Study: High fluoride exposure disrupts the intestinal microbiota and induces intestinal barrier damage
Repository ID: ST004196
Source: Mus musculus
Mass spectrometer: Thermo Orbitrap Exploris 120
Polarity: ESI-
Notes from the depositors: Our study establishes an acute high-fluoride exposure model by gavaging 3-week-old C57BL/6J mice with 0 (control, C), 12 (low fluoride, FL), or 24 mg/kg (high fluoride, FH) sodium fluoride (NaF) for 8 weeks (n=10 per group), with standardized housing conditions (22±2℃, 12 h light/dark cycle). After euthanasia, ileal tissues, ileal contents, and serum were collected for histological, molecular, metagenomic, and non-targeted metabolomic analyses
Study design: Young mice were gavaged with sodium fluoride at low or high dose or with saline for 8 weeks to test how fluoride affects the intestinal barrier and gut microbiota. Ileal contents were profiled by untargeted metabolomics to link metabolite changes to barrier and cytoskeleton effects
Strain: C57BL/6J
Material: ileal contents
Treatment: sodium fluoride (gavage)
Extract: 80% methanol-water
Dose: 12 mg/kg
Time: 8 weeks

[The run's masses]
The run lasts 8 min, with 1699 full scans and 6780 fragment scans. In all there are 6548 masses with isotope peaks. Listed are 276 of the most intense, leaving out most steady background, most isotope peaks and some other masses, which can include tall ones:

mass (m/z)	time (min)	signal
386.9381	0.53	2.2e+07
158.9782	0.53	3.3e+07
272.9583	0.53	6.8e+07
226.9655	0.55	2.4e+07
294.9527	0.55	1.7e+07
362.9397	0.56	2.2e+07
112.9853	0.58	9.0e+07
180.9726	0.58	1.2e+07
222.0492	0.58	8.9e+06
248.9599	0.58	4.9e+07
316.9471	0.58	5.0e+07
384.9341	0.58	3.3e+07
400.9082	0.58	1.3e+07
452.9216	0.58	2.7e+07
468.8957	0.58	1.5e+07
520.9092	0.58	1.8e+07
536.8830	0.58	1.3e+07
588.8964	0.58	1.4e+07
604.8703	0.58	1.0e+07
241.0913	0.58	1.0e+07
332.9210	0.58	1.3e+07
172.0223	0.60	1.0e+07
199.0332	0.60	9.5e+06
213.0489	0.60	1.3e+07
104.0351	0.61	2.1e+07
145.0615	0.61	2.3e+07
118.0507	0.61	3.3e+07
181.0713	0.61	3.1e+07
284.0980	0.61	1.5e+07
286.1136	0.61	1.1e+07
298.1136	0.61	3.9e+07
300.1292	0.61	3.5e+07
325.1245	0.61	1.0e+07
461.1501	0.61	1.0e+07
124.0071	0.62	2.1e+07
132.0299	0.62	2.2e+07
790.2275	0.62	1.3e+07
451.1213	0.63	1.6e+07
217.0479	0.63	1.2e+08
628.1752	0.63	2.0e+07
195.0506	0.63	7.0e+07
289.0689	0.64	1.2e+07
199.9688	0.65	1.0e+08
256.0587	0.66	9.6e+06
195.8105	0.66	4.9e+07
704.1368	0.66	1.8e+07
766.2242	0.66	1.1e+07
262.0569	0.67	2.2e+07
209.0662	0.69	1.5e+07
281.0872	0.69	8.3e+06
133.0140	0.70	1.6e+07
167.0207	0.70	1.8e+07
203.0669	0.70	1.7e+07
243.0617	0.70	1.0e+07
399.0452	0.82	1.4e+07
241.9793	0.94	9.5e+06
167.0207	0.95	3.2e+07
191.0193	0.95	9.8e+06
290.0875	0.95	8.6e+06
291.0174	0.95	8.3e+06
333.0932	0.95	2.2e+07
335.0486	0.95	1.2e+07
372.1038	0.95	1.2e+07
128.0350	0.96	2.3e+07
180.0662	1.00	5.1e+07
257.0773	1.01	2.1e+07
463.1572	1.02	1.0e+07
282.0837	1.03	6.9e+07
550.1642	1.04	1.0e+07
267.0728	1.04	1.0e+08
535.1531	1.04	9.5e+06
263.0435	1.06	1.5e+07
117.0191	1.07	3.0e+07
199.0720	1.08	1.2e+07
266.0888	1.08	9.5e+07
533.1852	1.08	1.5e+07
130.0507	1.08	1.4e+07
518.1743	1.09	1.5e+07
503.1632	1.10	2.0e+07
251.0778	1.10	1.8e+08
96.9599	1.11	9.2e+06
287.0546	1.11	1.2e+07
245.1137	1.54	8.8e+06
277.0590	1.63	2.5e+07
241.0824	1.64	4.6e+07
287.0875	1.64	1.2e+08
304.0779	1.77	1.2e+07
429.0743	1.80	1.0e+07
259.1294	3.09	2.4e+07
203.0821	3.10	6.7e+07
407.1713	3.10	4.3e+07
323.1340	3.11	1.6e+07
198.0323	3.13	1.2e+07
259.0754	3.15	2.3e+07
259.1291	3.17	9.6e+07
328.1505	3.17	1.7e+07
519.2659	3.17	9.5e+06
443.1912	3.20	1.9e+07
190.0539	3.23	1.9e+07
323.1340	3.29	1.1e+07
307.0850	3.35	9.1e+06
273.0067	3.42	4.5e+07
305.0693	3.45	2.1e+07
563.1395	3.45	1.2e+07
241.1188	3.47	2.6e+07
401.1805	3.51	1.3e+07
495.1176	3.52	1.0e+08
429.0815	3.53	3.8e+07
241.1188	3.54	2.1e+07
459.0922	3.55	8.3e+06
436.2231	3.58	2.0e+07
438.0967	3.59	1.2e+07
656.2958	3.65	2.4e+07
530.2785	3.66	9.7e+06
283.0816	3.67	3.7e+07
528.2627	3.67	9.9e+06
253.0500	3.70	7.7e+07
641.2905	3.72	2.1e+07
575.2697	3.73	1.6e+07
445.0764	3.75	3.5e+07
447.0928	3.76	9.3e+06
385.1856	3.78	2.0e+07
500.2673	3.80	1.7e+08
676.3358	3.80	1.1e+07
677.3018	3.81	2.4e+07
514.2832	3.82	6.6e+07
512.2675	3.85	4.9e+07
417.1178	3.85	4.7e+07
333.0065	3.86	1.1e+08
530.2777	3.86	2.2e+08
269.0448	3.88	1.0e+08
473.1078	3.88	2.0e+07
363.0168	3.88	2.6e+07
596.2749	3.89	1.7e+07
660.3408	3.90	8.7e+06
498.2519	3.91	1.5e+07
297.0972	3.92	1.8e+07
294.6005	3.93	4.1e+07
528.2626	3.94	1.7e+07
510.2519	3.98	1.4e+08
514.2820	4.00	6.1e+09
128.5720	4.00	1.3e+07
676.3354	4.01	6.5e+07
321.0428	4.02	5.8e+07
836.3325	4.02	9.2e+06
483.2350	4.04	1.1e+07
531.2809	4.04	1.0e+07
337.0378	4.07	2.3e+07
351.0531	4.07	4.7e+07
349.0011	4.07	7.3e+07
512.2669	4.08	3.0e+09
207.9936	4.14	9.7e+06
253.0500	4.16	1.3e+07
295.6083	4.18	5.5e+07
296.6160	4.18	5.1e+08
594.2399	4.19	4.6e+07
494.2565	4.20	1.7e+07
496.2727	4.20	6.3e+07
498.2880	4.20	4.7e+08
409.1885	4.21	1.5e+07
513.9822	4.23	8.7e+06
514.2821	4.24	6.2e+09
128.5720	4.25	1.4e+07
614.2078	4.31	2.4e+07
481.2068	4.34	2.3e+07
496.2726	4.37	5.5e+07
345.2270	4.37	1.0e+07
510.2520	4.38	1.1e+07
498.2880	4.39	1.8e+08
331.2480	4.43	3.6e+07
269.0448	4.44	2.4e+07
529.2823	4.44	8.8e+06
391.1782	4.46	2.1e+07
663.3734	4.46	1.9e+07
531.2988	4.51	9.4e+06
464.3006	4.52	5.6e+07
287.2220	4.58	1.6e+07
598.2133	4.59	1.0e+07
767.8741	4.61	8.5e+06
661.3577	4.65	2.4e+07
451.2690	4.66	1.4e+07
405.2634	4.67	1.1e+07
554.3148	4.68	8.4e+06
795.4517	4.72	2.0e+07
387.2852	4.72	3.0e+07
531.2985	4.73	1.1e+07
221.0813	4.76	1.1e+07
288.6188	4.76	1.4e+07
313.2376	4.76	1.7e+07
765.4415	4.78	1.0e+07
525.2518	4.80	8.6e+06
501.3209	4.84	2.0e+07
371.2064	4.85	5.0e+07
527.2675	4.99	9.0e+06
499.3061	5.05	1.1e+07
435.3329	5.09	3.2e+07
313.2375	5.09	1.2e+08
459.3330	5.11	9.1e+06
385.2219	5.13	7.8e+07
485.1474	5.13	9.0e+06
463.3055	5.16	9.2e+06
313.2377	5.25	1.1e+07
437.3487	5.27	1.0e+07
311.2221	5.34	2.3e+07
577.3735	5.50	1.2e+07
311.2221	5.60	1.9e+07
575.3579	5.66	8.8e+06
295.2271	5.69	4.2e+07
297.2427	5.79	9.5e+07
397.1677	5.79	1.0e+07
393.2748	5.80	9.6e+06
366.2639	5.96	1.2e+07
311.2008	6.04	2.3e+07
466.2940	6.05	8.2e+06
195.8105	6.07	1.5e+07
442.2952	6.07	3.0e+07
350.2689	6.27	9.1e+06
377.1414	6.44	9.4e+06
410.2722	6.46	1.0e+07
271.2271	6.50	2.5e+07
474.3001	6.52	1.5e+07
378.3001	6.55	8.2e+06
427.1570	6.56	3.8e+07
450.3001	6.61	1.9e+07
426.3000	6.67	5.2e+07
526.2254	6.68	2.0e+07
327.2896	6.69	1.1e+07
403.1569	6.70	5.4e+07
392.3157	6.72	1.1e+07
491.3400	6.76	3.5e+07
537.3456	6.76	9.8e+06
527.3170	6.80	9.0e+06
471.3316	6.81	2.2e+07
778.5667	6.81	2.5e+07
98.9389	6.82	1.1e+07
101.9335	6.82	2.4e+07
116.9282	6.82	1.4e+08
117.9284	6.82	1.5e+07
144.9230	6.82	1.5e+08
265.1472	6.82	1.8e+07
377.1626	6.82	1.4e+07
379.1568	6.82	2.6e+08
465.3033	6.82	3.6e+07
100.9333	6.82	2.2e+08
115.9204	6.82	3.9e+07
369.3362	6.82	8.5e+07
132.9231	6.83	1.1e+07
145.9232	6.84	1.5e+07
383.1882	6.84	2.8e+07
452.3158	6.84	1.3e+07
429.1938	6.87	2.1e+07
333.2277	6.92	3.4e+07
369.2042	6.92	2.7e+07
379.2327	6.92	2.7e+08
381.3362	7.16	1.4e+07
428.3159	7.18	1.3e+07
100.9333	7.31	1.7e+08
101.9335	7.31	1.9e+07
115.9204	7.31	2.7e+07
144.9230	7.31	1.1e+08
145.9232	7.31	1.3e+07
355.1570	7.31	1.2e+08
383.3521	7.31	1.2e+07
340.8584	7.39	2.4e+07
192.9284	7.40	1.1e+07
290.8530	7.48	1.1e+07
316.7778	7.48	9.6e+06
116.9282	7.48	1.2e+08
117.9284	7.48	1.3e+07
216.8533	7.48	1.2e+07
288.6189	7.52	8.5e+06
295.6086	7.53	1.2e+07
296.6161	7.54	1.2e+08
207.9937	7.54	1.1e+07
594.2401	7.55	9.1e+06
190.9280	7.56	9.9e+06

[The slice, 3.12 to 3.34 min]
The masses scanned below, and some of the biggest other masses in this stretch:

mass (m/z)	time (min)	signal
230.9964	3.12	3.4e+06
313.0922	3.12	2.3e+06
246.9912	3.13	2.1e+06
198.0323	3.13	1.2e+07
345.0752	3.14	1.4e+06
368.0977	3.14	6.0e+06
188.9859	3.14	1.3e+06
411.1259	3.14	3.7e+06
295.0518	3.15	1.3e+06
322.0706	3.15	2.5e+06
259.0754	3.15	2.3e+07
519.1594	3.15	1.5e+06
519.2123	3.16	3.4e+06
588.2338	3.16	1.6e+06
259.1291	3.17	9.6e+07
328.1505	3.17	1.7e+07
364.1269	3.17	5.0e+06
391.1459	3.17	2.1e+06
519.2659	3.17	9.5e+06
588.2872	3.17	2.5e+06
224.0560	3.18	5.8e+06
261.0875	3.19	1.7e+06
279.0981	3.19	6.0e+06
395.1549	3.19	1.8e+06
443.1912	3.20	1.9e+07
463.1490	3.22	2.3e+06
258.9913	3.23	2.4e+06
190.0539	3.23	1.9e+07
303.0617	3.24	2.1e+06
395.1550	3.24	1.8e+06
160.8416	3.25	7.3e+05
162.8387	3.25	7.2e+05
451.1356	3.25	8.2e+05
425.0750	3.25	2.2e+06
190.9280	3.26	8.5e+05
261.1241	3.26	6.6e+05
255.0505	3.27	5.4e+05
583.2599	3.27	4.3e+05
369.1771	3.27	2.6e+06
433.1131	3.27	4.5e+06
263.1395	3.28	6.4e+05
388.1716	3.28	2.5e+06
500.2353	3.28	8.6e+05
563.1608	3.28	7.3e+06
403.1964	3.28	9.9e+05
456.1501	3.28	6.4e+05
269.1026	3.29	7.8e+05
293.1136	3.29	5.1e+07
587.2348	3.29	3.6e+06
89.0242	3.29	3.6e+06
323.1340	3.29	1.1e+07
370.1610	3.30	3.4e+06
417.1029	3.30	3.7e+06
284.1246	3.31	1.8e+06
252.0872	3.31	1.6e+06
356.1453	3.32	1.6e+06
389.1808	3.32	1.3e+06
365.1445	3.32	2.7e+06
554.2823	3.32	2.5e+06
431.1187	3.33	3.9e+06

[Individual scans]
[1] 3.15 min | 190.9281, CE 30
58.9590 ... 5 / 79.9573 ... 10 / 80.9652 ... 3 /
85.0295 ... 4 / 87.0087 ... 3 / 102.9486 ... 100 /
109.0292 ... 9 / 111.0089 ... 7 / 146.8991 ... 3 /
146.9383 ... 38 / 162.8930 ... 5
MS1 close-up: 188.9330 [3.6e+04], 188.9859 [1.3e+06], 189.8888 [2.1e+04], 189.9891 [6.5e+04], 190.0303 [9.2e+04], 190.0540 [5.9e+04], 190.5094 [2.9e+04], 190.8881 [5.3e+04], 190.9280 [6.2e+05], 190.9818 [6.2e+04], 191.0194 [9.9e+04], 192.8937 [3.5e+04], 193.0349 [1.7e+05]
Likely inorganic or metal-containing ion. Confidence 0.80.

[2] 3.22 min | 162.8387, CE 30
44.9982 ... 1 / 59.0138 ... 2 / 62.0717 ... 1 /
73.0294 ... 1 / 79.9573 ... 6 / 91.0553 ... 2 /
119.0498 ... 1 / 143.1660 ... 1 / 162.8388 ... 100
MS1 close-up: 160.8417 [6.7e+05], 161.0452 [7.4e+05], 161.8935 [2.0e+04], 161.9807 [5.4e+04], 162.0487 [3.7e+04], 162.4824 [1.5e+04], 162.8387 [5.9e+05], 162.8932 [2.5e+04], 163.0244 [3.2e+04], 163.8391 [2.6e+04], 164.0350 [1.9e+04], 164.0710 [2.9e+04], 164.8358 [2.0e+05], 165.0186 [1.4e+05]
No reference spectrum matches. No formula scored well.

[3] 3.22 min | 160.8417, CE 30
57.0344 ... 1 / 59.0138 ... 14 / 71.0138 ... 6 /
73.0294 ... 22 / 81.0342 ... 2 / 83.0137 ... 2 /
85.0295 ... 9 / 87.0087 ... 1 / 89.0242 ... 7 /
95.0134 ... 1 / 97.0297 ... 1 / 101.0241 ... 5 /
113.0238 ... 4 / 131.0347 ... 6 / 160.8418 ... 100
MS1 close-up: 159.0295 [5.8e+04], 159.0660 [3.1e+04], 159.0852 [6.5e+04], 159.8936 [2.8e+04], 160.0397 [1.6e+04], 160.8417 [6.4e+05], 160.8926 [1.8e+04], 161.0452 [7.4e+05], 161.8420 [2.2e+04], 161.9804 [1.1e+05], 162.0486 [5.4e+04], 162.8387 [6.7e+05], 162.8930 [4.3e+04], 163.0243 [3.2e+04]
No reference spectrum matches. No formula scored well. The spectrum may be mixed.

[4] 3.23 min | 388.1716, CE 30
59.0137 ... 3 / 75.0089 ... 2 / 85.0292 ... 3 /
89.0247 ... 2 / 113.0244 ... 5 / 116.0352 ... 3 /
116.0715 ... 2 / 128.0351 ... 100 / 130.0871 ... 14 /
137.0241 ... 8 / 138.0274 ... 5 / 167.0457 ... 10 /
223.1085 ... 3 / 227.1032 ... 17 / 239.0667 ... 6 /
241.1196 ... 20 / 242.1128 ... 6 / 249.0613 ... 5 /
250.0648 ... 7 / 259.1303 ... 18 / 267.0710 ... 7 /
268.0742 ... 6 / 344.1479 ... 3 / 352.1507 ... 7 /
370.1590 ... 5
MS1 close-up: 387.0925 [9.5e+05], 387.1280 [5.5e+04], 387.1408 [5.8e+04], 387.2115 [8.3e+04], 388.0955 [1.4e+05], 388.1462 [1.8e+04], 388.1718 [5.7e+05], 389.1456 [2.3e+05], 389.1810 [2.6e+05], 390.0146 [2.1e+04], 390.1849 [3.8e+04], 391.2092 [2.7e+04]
Composition C16H26N3O8-; not identified further. Confidence 0.99.
Peak formulas, by exact mass:
- 352.1507 C16H22N3O6-
- 259.1303 C11H19N2O5-
- 249.0613 C9H13O8-
- 241.1196 C11H17N2O4-
- 239.0667 C10H11N2O5-
- 227.1032 C10H15N2O4-
- 167.0457 C7H7N2O3-
- 137.0241 C7H5O3-
- 130.0871 C6H12NO2-
- 128.0351 C5H6NO3-
- 113.0244 C5H5O3-

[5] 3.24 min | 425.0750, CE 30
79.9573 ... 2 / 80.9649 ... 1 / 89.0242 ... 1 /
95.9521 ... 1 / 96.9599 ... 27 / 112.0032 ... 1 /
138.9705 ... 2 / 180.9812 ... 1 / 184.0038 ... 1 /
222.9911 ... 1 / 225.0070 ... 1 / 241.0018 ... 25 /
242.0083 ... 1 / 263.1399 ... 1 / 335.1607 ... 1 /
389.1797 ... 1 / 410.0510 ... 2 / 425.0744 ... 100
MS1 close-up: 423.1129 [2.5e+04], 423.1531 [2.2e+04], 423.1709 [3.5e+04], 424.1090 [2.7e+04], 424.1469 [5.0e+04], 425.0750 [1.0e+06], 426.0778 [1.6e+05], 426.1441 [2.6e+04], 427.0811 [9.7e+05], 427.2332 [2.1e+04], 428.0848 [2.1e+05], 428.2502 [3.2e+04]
Likely formula C15H22O12S ([M-H]-, ion C15H21O12S-). Confidence 0.98. Likely class: Organooxygen compounds.
Candidates for C15H22O12S [M-H]-, with the chance of each:
- 0.31 COc1cc(OC2OC(COS(=O)(=O)O)C(O)C(O)C2O)cc(OC)c1OC
- 0.69 not listed
Peak formulas, by exact mass:
- 425.0744 C15H21O12S- (precursor)
- 241.0018 C6H9O8S-
- 138.9705 C2H3O5S-
- 96.9599 HO4S-

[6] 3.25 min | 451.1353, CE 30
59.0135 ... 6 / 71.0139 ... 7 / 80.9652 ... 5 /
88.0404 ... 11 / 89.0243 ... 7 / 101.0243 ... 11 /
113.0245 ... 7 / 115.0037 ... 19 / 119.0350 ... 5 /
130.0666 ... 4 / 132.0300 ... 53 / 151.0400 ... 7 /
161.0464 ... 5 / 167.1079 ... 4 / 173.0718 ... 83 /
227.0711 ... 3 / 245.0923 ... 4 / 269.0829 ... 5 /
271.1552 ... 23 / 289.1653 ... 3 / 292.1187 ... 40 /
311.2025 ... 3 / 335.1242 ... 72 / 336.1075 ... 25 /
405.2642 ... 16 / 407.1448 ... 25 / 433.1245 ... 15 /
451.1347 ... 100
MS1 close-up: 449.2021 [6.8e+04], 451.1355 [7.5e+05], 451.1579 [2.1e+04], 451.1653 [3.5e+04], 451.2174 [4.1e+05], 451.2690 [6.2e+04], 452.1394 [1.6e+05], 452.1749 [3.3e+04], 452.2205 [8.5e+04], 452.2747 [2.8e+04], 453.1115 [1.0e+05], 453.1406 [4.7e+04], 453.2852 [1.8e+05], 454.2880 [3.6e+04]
Likely formula C20H24N2O10 ([M-H]-, ion C20H23N2O10-). Confidence 0.99.
Candidates for C20H24N2O10 [M-H]-, with the chance of each:
- 0.17 O=C(O)CC(NC(=O)Cc1cn(C2OC(CO)C(O)C(O)C2O)c2ccccc12)C(=O)O (in silico)
- 0.83 not listed
Peak formulas, by exact mass:
- 451.1347 C20H23N2O10- (precursor)
- 433.1245 C20H21N2O9-
- 407.1448 C19H23N2O8-
- 336.1075 C16H18NO7-
- 335.1242 C16H19N2O6-
- 292.1187 C15H18NO5-
- 245.0923 C13H13N2O3-
- 173.0718 C10H9N2O-
- 167.1079 C10H15O2-
- 151.0400 C8H7O3-
- 132.0300 C4H6NO4-
- 130.0666 C9H8N-
- 119.0350 C4H7O4-
- 115.0037 C4H3O4-
- 113.0245 C5H5O3-
- 101.0243 C4H5O3-
- 89.0243 C3H5O3-
- 88.0404 C3H6NO2-
- 71.0139 C3H3O2-
- 59.0135 C2H3O2-

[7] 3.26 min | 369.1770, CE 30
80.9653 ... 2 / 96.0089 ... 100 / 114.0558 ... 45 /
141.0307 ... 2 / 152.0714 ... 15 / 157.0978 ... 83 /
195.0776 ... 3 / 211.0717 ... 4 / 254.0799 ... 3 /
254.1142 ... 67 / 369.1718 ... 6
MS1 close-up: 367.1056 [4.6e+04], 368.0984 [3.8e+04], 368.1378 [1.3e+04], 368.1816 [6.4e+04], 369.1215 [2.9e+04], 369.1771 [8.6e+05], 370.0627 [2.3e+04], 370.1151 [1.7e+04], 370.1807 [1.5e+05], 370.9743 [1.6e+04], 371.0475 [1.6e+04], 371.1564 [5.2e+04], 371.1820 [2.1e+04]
Composition C16H25N4O6-; not identified further. Confidence 1.00.
Peak formulas, by exact mass:
- 254.1142 C11H16N3O4-
- 157.0978 C7H13N2O2-
- 152.0714 C8H10NO2-
- 114.0558 C5H8NO2-
- 96.0089 C4H2NO2-

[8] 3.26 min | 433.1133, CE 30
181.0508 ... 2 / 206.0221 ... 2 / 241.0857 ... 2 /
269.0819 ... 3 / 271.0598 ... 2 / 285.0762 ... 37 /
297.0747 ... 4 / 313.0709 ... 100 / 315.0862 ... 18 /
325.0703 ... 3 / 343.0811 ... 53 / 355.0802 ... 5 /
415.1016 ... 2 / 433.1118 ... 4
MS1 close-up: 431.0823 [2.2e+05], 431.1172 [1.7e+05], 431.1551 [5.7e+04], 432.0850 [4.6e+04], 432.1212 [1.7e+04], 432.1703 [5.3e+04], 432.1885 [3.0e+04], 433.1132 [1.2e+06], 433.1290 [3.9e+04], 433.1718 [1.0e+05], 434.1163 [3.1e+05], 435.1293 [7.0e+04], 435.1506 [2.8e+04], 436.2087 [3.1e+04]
Likely formula C21H22O10 ([M-H]-, ion C21H21O10-). Confidence 0.99.
Peak formulas, by exact mass:
- 433.1118 C21H21O10- (precursor)
- 343.0811 C18H15O7-
- 315.0862 C17H15O6-
- 313.0709 C17H13O6-
- 285.0762 C16H13O5-

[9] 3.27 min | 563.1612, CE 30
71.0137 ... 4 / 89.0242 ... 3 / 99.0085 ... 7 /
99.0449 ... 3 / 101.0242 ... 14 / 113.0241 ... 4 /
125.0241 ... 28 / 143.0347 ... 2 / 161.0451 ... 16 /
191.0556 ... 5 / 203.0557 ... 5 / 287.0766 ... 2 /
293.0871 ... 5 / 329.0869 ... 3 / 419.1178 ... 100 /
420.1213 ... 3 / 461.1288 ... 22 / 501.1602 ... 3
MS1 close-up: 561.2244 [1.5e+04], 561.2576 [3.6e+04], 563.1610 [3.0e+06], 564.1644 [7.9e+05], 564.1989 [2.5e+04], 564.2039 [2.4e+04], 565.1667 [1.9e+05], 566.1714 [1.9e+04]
Likely formula C23H32O16 ([M-H]-, ion C23H31O16-). Confidence 0.97.
Candidates for C23H32O16 [M-H]-, with the chance of each:
- 0.44 Cc1occc(=O)c1OC1OC(COC(=O)CC(C)(O)CC(=O)O)C(O)C(O)C1OC1OCC(O)(CO)C1O
- 0.56 not listed
Peak formulas, by exact mass:
- 461.1288 C19H25O13-
- 419.1178 C17H23O12-
- 293.0871 C11H17O9-
- 203.0557 C8H11O6-
- 191.0556 C7H11O6-
- 161.0451 C6H9O5-
- 125.0241 C6H5O3-
- 113.0241 C5H5O3-
- 101.0242 C4H5O3-
- 99.0085 C4H3O3-

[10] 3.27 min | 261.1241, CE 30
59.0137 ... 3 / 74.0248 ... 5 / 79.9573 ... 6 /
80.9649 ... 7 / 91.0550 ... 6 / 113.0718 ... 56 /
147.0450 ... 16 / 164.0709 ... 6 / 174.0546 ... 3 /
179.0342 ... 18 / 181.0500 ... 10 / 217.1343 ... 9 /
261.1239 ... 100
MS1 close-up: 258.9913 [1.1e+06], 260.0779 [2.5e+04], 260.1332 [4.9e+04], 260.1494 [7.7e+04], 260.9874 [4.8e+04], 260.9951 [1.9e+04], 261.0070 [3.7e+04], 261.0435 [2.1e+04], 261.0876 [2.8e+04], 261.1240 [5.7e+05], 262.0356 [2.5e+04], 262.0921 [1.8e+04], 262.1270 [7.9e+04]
Composition C14H17N2O3-; not identified further. Confidence 1.00. Likely class: Carboxylic acids and derivatives.
Peak formulas, by exact mass:
- 261.1239 C14H17N2O3- (precursor)
- 217.1343 C13H17N2O-
- 164.0709 C9H10NO2-
- 147.0450 C9H7O2-
- 113.0718 C5H9N2O-
- 91.0550 C7H7-
- 74.0248 C2H4NO2-
- 59.0137 C2H3O2-

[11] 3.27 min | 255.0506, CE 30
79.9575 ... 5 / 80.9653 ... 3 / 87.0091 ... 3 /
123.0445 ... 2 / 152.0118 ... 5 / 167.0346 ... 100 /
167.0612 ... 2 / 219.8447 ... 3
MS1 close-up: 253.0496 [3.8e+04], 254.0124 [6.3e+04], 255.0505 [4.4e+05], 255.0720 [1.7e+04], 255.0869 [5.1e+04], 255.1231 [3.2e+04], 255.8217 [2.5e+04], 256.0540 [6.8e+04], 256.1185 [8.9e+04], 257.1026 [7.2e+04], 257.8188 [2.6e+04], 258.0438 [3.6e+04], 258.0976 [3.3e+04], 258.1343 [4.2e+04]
Likely formula C11H12O7 ([M-H]-, ion C11H11O7-). Confidence 0.97.
Peak formulas, by exact mass:
- 167.0346 C8H7O4-

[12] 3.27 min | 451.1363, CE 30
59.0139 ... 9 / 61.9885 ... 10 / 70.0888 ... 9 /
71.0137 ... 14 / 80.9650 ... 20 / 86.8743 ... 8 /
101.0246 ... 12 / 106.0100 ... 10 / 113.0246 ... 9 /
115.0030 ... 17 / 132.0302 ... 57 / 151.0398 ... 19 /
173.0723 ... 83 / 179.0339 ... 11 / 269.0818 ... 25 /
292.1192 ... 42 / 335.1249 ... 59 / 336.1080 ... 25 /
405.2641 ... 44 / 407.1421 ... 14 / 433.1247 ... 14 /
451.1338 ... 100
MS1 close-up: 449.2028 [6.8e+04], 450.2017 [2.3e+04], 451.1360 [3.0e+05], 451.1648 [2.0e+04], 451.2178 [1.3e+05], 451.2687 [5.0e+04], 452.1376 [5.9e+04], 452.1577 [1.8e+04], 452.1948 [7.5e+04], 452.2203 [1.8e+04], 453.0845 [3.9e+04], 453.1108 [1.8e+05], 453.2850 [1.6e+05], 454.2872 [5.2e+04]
Composition C20H23N2O10-; not identified further. Confidence 0.99.
Peak formulas, by exact mass:
- 451.1338 C20H23N2O10- (precursor)
- 433.1247 C20H21N2O9-
- 336.1080 C16H18NO7-
- 335.1249 C16H19N2O6-
- 292.1192 C15H18NO5-
- 269.0818 C16H13O4-
- 179.0339 C9H7O4-
- 173.0723 C10H9N2O-
- 151.0398 C8H7O3-
- 132.0302 C4H6NO4-
- 115.0030 C4H3O4-
- 113.0246 C5H5O3-
- 101.0246 C4H5O3-
- 71.0137 C3H3O2-
- 59.0139 C2H3O2-

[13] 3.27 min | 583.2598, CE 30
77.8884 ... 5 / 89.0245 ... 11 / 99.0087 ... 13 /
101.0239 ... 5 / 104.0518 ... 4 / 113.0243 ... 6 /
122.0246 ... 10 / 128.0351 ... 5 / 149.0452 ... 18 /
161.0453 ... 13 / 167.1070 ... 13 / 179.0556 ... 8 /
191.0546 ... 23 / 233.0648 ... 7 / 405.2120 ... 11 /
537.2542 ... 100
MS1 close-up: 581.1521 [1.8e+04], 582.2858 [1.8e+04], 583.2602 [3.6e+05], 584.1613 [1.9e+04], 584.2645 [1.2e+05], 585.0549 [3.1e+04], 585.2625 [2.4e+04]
Composition C25H43O15-; not identified further. Confidence 0.99.
Peak formulas, by exact mass:
- 537.2542 C24H41O13-
- 405.2120 C19H33O9-
- 179.0556 C6H11O6-
- 167.1070 C10H15O2-
- 161.0453 C6H9O5-
- 149.0452 C5H9O5-
- 113.0243 C5H5O3-
- 101.0239 C4H5O3-
- 99.0087 C4H3O3-
- 89.0245 C3H5O3-

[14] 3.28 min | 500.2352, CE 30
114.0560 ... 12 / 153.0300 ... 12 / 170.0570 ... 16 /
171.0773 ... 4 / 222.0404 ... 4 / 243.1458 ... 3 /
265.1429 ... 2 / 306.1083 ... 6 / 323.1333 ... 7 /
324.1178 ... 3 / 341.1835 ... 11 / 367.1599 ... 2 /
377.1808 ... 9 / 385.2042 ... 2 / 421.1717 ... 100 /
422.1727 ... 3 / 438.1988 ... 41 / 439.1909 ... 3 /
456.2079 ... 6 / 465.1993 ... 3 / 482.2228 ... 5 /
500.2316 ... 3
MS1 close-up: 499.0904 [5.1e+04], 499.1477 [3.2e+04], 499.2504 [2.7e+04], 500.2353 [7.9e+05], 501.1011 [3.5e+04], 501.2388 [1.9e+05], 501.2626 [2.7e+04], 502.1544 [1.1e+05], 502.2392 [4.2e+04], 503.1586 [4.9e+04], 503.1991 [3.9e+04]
Likely formula C21H35N5O9 ([M-H]-, ion C21H34N5O9-). Confidence 0.98.
Peak formulas, by exact mass:
- 500.2316 C21H34N5O9- (precursor)
- 456.2079 C19H30N5O8-
- 438.1988 C19H28N5O7-
- 421.1717 C19H25N4O7-
- 377.1808 C17H29O9-
- 341.1835 C17H27NO6-•
- 323.1333 C13H23O9-
- 306.1083 C14H16N3O5-
- 222.0404 C10H8NO5-
- 171.0773 C7H11N2O3-
- 170.0570 C6H8N3O3-
- 153.0300 C6H5N2O3-
- 114.0560 C5H8NO2-

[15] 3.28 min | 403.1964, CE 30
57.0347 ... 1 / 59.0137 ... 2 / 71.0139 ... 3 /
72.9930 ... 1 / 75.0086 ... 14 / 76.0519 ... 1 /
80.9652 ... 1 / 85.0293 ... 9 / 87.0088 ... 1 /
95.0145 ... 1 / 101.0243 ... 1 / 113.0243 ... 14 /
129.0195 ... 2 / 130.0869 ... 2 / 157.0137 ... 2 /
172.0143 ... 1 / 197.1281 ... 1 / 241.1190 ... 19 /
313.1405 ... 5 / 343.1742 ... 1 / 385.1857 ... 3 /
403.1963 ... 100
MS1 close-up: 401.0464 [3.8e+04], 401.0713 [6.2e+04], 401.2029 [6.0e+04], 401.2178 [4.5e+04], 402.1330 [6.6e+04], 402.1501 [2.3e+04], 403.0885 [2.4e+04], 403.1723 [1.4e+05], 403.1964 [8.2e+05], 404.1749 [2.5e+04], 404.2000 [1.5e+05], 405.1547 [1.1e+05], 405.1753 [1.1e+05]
Likely formula C19H32O9 ([M-H]-, ion C19H31O9-). Confidence 0.82.
Peak formulas, by exact mass:
- 403.1963 C19H31O9- (precursor)
- 385.1857 C19H29O8-
- 157.0137 C6H5O5-
- 129.0195 C5H5O4-
- 113.0243 C5H5O3-
- 101.0243 C4H5O3-
- 95.0145 C5H3O2-
- 87.0088 C3H3O3-
- 85.0293 C4H5O2-
- 75.0086 C2H3O3-
- 72.9930 C2HO3-
- 71.0139 C3H3O2-
- 59.0137 C2H3O2-
- 57.0347 C3H5O-

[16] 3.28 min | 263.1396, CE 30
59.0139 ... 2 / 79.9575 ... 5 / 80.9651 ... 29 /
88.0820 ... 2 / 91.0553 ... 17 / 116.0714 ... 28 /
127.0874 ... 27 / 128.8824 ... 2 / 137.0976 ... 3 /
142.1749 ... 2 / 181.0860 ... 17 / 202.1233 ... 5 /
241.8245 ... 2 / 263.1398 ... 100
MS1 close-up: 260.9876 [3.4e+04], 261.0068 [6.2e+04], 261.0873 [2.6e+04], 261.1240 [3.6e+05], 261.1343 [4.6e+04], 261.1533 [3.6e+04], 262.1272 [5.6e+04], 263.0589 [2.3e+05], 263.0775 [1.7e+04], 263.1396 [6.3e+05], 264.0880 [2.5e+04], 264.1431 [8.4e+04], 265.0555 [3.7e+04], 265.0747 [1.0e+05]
Composition C14H19N2O3-; not identified further. Confidence 1.00.
Peak formulas, by exact mass:
- 263.1398 C14H19N2O3- (precursor)
- 202.1233 C13H16NO-
- 181.0860 C10H13O3-
- 137.0976 C9H13O-
- 127.0874 C6H11N2O-
- 116.0714 C5H10NO2-
- 91.0553 C7H7-
- 59.0139 C2H3O2-

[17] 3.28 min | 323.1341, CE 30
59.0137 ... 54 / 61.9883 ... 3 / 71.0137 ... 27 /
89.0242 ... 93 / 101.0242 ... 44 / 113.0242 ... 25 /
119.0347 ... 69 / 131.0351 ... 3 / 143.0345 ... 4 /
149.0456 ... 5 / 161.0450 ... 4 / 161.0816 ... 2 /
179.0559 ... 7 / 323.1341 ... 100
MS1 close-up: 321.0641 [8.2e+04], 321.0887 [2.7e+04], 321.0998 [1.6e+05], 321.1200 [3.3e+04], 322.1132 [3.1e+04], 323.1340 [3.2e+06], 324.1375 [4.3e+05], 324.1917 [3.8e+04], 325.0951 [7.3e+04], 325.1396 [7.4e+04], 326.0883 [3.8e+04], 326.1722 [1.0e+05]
Composition C13H23O9-; not identified further. Confidence 1.00.
Peak formulas, by exact mass:
- 323.1341 C13H23O9- (precursor)
- 179.0559 C6H11O6-
- 161.0450 C6H9O5-
- 149.0456 C5H9O5-
- 143.0345 C6H7O4-
- 119.0347 C4H7O4-
- 113.0242 C5H5O3-
- 101.0242 C4H5O3-
- 89.0242 C3H5O3-
- 71.0137 C3H3O2-
- 59.0137 C2H3O2-

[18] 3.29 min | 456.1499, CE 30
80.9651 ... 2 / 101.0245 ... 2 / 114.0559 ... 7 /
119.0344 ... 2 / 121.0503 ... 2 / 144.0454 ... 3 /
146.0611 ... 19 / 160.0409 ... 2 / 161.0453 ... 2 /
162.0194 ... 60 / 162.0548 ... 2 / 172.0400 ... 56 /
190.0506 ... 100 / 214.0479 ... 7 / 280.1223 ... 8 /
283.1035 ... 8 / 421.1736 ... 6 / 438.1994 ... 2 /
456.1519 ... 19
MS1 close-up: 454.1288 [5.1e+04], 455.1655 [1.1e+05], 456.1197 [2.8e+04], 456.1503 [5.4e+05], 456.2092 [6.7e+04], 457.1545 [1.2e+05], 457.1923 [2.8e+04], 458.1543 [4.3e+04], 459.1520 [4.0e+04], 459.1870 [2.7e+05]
Tentative composition C20H26NO11-. Confidence 0.79.
Peak formulas, by exact mass:
- 456.1519 C20H26NO11- (precursor)
- 283.1035 C10H19O9-
- 190.0506 C10H8NO3-
- 172.0400 C10H6NO2-
- 146.0611 C9H8NO-
- 114.0559 C5H8NO2-

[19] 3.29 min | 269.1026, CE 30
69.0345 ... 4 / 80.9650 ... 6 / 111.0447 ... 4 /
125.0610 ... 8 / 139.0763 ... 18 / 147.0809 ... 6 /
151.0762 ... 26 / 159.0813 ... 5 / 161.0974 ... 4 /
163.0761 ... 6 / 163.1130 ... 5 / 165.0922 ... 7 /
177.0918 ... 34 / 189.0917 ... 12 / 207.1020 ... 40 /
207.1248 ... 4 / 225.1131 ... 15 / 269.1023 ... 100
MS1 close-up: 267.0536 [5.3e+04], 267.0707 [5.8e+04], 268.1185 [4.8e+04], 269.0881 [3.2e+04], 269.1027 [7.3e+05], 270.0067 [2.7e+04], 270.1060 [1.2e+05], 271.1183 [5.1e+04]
Likely formula C13H18O6 ([M-H]-, ion C13H17O6-). Confidence 0.98.
Peak formulas, by exact mass:
- 269.1023 C13H17O6- (precursor)
- 225.1131 C12H17O4-
- 207.1020 C12H15O3-
- 189.0917 C12H13O2-
- 177.0918 C11H13O2-
- 165.0922 C10H13O2-
- 163.1130 C11H15O-
- 163.0761 C10H11O2-
- 161.0974 C11H13O-
- 159.0813 C11H11O-
- 151.0762 C9H11O2-
- 147.0809 C10H11O-
- 139.0763 C8H11O2-
- 125.0610 C7H9O2-
- 111.0447 C6H7O2-
- 69.0345 C4H5O-

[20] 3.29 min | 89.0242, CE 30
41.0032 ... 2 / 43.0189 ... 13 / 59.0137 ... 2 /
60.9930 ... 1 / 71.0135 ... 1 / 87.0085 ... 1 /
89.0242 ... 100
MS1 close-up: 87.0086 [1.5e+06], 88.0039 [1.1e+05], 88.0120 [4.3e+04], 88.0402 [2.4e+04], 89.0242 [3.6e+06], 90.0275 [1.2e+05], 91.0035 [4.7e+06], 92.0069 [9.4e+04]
Composition C3H5O3-; not identified further. May be an in-source fragment. Confidence 1.00.
Peak formulas, by exact mass:
- 89.0242 C3H5O3- (precursor)
- 71.0135 C3H3O2-
- 60.9930 CHO3-
- 59.0137 C2H3O2-
- 43.0189 C2H3O-
- 41.0032 C2HO-

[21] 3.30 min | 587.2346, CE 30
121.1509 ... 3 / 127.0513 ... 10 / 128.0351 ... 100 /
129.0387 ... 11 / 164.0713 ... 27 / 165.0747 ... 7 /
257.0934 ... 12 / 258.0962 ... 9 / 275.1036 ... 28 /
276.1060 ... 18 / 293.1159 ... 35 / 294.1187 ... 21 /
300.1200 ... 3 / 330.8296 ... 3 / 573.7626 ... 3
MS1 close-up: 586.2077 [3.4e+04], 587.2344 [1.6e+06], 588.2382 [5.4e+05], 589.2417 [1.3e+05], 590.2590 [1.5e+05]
Composition C28H35N4O10-; not identified further. Confidence 0.99.
Peak formulas, by exact mass:
- 294.1187 C11H20NO8-
- 293.1159 C17H15N3O2-•
- 276.1060 C9H16N4O6-•
- 275.1036 C14H15N2O4-
- 257.0934 C14H13N2O3-
- 164.0713 C9H10NO2-
- 128.0351 C5H6NO3-
- 127.0513 C5H7N2O2-

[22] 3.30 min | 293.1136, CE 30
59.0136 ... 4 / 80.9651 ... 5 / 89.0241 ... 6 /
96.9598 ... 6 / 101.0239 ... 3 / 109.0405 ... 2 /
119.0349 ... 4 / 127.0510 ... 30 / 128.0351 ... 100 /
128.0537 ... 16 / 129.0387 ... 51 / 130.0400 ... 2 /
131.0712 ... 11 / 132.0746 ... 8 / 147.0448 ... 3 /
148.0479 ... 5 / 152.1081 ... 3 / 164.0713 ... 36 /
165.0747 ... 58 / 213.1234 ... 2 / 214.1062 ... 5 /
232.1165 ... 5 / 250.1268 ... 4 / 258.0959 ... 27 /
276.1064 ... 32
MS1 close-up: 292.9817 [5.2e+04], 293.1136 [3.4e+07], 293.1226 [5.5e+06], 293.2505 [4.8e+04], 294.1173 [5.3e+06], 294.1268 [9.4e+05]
[M-H]- of C14H18N2O5: Glutamylphenylalanine, NC(CCC(=O)NC(Cc1ccccc1)C(=O)O)C(=O)O, or an isomer much like it. Much of the strong signal is not assigned to this ion.

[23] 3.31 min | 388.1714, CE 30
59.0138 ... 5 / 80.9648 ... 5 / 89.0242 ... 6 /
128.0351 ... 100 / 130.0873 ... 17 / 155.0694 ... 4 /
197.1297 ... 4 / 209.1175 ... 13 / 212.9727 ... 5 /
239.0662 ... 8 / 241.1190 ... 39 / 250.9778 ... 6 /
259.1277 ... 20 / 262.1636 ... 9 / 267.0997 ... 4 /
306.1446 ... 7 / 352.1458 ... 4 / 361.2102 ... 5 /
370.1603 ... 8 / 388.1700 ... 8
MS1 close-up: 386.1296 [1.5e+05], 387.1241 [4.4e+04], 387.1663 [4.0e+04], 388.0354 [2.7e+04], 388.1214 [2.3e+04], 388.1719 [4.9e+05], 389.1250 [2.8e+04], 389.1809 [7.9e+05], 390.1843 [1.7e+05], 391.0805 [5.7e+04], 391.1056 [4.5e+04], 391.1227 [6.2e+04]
Composition C16H26N3O8-; not identified further. Confidence 1.00.
Peak formulas, by exact mass:
- 388.1700 C16H26N3O8- (precursor)
- 370.1603 C16H24N3O7-
- 306.1446 C15H20N3O4-
- 241.1190 C11H17N2O4-
- 239.0662 C10H11N2O5-
- 209.1175 C12H17O3-
- 197.1297 C10H17N2O2-
- 130.0873 C6H12NO2-
- 128.0351 C5H6NO3-
- 89.0242 C3H5O3-
- 59.0138 C2H3O2-

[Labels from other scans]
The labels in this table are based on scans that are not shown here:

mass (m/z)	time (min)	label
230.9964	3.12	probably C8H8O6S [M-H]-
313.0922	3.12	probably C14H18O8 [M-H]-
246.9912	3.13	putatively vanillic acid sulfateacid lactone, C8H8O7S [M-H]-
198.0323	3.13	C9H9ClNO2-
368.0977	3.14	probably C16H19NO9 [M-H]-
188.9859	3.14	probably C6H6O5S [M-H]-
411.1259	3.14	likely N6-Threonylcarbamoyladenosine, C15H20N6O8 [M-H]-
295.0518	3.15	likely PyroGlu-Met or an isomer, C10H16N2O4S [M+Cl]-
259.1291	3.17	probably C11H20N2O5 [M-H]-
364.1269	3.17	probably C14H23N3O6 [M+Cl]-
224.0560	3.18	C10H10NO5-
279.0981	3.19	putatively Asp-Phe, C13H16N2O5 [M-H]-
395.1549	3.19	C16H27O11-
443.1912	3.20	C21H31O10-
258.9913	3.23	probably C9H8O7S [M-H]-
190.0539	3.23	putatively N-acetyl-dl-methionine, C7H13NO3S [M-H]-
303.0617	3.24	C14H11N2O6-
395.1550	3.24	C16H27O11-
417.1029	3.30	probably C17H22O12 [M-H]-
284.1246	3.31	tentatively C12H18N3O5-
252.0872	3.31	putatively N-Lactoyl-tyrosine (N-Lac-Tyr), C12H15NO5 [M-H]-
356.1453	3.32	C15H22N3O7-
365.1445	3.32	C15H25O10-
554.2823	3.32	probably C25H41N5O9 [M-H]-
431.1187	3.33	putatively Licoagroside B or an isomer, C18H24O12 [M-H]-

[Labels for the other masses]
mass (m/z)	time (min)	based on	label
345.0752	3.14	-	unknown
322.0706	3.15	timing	probably [M+NO3]- of the molecule that gives 295.0518 (likely PyroGlu-Met or an isomer)
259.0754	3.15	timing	probably [M-H]- of the molecule that gives 295.0518 (likely PyroGlu-Met or an isomer)
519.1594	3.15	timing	probably [2M-H]- of the molecule that gives 295.0518 (likely PyroGlu-Met or an isomer)
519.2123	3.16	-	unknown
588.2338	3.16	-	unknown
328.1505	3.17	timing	probably [M-H]- of the molecule that gives 364.1269 (C14H23N3O6)
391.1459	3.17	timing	probably [M+NO3]- of the molecule that gives 364.1269 (C14H23N3O6)
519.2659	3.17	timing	probably [2M-H]- of the molecule that gives 259.1291 (C11H20N2O5)
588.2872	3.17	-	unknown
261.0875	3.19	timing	probably [M-H-H2O]- of the molecule that gives 279.0981 (putatively Asp-Phe)
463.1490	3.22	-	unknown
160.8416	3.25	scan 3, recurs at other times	unknown (perhaps background, or a peak's tail)
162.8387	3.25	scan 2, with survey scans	probably an isotope peak of 160.8416
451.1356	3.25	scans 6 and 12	probably C20H24N2O10 [M-H]-
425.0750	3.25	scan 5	probably C15H22O12S [M-H]-
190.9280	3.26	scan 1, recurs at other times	probably an inorganic or metal-containing ion (perhaps background, or a peak's tail)
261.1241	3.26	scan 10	C14H17N2O3-
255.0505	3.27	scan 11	probably C11H12O7 [M-H]-
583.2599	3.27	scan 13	C25H43O15-
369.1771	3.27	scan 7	C16H25N4O6-
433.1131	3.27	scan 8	probably C21H22O10 [M-H]-
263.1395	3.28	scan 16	C14H19N2O3-
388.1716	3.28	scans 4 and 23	C16H26N3O8-
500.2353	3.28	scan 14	probably C21H35N5O9 [M-H]-
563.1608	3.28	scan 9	probably C23H32O16 [M-H]-
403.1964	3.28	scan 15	probably C19H32O9 [M-H]-
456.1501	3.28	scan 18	tentatively C20H26NO11-
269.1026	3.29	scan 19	probably C13H18O6 [M-H]-
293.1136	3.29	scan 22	likely Glutamylphenylalanine or an isomer, C14H18N2O5 [M-H]- (the spectrum may be mixed)
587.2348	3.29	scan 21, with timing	probably [2M-H]- of the molecule that gives 293.1136 (likely Glutamylphenylalanine or an isomer)
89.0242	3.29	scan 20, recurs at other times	C3H5O3- (perhaps background, or a peak's tail)
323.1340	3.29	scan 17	C13H23O9-
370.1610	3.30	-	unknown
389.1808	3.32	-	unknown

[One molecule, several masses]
- At 3.15 min, 4 masses probably come from one molecule, likely PyroGlu-Met or an isomer (C10H16N2O4S): 295.0518 [M+Cl]-, 259.0754 [M-H]-, 322.0706 [M+NO3]- and 519.1594 [2M-H]-.
- At 3.17 min, 2 masses probably come from one molecule, C11H20N2O5: 259.1291 [M-H]- and 519.2659 [2M-H]-.
- At 3.17 min, 3 masses probably come from one molecule, C14H23N3O6: 364.1269 [M+Cl]-, 328.1505 [M-H]- and 391.1459 [M+NO3]-.
- At 3.19 min, 2 masses probably come from one molecule, putatively Asp-Phe (C13H16N2O5): 279.0981 [M-H]- and 261.0875 [M-H-H2O]-.
- At 3.29 min, 2 masses probably come from one molecule, likely Glutamylphenylalanine or an isomer (C14H18N2O5): 293.1136 [M-H]- and 587.2348 [2M-H]-.